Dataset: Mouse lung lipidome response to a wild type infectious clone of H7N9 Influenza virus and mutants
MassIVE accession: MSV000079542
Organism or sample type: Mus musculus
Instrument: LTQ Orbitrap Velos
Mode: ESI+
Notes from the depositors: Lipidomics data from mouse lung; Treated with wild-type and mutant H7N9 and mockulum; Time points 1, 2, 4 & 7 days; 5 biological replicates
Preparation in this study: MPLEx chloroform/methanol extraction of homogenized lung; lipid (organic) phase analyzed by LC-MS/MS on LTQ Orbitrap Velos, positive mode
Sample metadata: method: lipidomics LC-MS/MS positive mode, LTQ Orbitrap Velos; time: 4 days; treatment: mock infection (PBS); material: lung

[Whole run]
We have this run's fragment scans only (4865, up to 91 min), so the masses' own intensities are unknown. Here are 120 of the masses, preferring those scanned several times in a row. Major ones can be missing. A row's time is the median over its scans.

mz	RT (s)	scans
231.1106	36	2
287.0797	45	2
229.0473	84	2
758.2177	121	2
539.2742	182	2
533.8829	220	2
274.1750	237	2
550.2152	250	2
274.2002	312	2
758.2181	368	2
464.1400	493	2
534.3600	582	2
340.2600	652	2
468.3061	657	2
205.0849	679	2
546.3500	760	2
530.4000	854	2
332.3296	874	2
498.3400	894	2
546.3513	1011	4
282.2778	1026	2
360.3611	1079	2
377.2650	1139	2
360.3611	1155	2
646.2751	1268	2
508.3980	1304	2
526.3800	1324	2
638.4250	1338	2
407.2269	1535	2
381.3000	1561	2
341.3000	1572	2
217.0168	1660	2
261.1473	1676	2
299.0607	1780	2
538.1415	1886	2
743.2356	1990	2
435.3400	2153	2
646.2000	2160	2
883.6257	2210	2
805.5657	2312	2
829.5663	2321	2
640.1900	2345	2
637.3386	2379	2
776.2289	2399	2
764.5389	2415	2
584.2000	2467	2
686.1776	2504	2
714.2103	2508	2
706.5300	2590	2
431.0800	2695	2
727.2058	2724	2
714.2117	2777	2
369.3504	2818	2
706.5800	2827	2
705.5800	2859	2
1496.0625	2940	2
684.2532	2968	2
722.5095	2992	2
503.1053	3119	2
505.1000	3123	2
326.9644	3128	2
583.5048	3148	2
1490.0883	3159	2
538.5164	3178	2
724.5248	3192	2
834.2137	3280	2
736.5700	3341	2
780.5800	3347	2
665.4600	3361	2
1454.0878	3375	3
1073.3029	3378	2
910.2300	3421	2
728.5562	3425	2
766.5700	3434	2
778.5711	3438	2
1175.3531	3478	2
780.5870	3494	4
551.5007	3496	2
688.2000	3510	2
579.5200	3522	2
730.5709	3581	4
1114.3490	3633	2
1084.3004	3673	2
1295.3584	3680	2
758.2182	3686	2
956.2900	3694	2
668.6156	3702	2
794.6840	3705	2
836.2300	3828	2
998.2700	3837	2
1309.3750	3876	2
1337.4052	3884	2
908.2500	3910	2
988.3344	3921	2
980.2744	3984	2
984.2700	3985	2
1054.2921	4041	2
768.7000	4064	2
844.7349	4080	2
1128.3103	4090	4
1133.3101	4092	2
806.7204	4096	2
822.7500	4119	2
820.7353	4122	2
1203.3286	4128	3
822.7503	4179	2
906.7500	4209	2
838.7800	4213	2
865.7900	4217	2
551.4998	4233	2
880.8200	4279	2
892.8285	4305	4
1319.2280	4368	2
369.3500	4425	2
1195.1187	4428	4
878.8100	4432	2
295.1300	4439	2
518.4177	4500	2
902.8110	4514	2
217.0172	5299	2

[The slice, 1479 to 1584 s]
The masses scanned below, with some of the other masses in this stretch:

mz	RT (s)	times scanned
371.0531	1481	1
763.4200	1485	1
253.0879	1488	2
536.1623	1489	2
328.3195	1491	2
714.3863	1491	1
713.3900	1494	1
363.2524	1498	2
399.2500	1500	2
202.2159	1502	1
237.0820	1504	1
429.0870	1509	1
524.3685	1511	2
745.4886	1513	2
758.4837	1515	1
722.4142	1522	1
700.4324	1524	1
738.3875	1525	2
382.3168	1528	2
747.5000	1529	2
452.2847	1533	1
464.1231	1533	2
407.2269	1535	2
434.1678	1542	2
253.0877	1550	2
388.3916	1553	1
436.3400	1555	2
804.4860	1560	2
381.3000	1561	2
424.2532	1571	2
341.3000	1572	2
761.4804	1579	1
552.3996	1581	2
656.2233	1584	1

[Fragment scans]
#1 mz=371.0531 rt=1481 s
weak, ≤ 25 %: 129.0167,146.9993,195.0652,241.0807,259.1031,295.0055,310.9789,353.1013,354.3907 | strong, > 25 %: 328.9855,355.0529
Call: Reads as metal adduct ion. This scan alone may not settle the call.

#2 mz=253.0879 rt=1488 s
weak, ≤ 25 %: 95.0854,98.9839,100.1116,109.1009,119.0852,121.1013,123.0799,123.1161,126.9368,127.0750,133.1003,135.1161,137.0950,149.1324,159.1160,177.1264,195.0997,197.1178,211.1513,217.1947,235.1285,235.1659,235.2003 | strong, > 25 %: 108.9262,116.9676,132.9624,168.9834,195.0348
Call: Low-mass fragments fit 135.1161 C10H15+, 133.1003 C10H13+, 123.1161 C9H15+, 123.0799 C8H11O+, 121.1013 C9H13+, 119.0852 C9H11+, 109.1009 C8H13+, 95.0854 C7H11+. No formula scored well. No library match.

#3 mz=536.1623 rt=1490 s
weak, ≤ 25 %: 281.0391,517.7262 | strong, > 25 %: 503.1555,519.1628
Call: Reads as siloxane background ion. This scan alone may not settle the call.

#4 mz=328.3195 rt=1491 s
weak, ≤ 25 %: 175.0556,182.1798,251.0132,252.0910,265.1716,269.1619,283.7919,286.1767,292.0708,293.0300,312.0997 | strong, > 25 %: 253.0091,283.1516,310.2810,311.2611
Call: Ion formula probably C20H42NO2+. Much of the strong signal is not assigned to this ion.

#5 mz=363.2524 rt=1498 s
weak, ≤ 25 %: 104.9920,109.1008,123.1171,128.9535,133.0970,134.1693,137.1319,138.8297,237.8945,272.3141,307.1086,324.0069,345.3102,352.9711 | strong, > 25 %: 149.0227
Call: Low-mass fragments fit 137.1319 C10H17+, 133.0970 C5H13N2O2+, 123.1171 C9H15+, 109.1008 C8H13+. Ranked ion formulas (unconfirmed): C22H35O4+, score 0.27. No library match.

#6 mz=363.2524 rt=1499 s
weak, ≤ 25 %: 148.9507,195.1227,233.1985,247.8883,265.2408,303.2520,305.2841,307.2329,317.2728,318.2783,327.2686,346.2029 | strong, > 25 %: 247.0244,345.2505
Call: Ion formula probably C22H35O4+. This scan alone may not settle the call. Much of the strong signal is not assigned to this ion.

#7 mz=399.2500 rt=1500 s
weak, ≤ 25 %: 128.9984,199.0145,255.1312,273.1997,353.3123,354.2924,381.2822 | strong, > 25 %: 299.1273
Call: Composition C18H40O7P+; not identified further. This scan alone may not settle the call.

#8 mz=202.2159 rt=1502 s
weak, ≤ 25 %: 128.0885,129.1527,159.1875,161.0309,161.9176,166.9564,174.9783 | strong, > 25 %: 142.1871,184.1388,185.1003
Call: Ion formula probably C12H28NO+. Much of the strong signal is not assigned to this ion.

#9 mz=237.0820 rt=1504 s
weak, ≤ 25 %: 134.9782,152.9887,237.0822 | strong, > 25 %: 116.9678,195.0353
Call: Reads as inorganic or metal-containing ion.

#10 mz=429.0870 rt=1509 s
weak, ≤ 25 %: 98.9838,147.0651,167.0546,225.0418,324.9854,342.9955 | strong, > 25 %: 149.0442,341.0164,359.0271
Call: Reads as siloxane background ion.

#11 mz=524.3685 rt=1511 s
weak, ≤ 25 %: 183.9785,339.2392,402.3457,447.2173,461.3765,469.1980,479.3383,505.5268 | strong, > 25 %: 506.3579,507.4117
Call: Ion formula probably C26H55NO7P+.

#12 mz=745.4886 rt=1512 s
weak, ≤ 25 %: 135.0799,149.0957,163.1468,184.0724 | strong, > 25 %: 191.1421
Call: Low-mass fragments fit 149.0957 C10H13O+, 135.0799 C9H11O+. No formula scored well. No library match.

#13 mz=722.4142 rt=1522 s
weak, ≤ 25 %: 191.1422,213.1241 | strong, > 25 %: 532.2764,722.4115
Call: C42H57N3NaO6+; most likely C42H57N3O6 as [M+Na]+. No structure assigned. Class: Benzene and substituted derivatives.
Peak assignments:
  191.1422 C13H19O+
  213.1241 C13H18NaO+
  532.2764 C29H39N3NaO5+
  722.4115 precursor

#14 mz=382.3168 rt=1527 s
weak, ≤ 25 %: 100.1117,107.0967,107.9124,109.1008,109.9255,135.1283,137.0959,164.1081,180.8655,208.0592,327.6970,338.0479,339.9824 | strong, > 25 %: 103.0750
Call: Low-mass fragments fit 137.0959 C9H13O+, 109.1008 C8H13+, 103.0750 C5H11O2+, 100.1117 C6H14N+. No formula scored well. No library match.

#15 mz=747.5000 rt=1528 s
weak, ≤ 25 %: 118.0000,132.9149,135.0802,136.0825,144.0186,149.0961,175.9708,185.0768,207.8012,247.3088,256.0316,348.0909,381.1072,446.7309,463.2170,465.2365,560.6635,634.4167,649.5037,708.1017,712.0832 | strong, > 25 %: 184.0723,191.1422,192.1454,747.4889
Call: Low-mass fragments fit 149.0961 C10H13O+, 135.0802 C9H11O+. No formula scored well. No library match.

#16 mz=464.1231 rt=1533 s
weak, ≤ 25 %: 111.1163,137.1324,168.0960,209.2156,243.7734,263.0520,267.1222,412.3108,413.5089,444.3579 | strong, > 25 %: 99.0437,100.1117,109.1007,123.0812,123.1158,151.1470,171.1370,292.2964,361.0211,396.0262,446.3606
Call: Low-mass fragments fit 151.1470 C11H19+, 137.1324 C10H17+, 123.1158 C9H15+, 111.1163 C8H15+, 109.1007 C8H13+, 100.1117 C6H14N+, 99.0437 C5H7O2+. No formula scored well. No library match.

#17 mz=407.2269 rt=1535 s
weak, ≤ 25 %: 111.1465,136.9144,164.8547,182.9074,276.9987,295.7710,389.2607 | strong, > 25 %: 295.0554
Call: Composition C20H39O4S2+; not identified further. This scan alone may not settle the call. Much of the strong signal is not assigned to this ion.

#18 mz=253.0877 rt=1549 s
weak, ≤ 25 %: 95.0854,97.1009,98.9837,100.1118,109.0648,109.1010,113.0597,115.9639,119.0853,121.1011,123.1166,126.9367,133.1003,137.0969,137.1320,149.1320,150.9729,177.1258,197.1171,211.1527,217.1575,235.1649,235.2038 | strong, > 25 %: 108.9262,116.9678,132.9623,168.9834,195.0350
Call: Low-mass fragments fit 149.1320 C11H17+, 133.1003 C10H13+, 123.1166 C9H15+, 121.1011 C9H13+, 109.1010 C8H13+, 95.0854 C7H11+. No formula scored well. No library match.

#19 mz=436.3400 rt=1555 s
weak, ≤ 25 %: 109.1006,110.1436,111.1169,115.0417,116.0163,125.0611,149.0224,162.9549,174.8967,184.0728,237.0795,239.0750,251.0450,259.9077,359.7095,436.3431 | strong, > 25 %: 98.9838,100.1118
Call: Ranked ion formulas (unconfirmed): C26H46NO4+, score 0.60. The first would be C26H45NO4 as [M+H]+. Assuming C26H46NO4+: fragment formulas: 149.0224 C8H5O3+, 100.1118 C6H14N+. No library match.

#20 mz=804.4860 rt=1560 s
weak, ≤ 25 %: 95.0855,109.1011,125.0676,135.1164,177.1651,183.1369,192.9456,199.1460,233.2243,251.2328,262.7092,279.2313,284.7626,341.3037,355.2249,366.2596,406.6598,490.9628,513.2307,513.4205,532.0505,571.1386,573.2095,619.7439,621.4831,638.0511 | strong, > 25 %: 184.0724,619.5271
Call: Low-mass fragments fit 135.1164 C10H15+, 109.1011 C8H13+, 95.0855 C7H11+. No formula scored well. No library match.

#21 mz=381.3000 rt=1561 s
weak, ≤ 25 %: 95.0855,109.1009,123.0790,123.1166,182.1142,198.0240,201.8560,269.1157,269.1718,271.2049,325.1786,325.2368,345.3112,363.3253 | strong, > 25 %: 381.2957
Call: Low-mass fragments fit 123.1166 C9H15+, 109.1009 C8H13+, 95.0855 C7H11+. No formula scored well. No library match.

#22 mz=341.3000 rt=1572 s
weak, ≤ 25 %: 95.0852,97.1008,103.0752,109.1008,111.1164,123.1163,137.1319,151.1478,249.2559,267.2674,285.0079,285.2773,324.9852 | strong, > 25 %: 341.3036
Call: Low-mass fragments fit 151.1478 C11H19+, 137.1319 C10H17+, 123.1163 C9H15+, 111.1164 C8H15+, 109.1008 C8H13+, 103.0752 C5H11O2+, 97.1008 C7H13+, 95.0852 C7H11+. No formula scored well. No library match.

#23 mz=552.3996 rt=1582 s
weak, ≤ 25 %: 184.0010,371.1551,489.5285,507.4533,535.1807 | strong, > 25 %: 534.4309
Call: Ion formula probably C28H59NO7P+. Much of the strong signal is not assigned to this ion.

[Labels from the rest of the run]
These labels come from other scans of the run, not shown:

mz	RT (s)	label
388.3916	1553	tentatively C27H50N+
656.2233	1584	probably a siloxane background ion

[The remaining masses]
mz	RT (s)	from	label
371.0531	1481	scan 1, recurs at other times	probably a metal adduct ion (perhaps background, or a peak's tail)
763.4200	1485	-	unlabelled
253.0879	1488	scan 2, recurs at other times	unlabelled (perhaps background, or a peak's tail)
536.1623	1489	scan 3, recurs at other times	probably a siloxane background ion (perhaps background, or a peak's tail)
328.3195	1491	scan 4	tentatively C20H42NO2+ (the spectrum may be mixed)
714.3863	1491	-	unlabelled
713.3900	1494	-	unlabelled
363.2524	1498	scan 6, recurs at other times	tentatively C22H35O4+ (the spectrum may be mixed) (perhaps background, or a peak's tail)
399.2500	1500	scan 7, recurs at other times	probably C18H40O7P+ (perhaps background, or a peak's tail)
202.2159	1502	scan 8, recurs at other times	tentatively C12H28NO+ (the spectrum may be mixed) (perhaps background, or a peak's tail)
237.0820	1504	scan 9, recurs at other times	probably an inorganic or metal-containing ion (perhaps background, or a peak's tail)
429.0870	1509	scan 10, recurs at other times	probably a siloxane background ion (perhaps background, or a peak's tail)
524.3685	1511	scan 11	tentatively C26H55NO7P+
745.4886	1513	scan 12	unlabelled
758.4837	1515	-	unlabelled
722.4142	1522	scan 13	probably C42H57N3O6 [M+Na]+
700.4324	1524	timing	probably [M+H]+ of the molecule that gives 722.4142 (C42H57N3O6)
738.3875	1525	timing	probably [M+K]+ of the molecule that gives 722.4142 (C42H57N3O6)
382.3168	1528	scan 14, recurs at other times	unlabelled (perhaps background, or a peak's tail)
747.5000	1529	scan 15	unlabelled
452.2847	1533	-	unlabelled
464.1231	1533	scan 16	unlabelled
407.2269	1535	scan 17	probably C20H39O4S2+ (the spectrum may be mixed)
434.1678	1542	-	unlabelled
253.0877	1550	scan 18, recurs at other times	unlabelled (perhaps background, or a peak's tail)
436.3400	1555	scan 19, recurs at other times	unlabelled (perhaps background, or a peak's tail)
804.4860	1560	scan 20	unlabelled
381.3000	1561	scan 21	unlabelled
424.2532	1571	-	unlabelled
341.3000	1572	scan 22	unlabelled
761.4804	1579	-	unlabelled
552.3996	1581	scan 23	tentatively C28H59NO7P+ (the spectrum may be mixed)

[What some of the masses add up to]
- At 1522 s, 3 masses probably come from one molecule, C42H57N3O6: 722.4142 [M+Na]+, 700.4324 [M+H]+ and 738.3875 [M+K]+.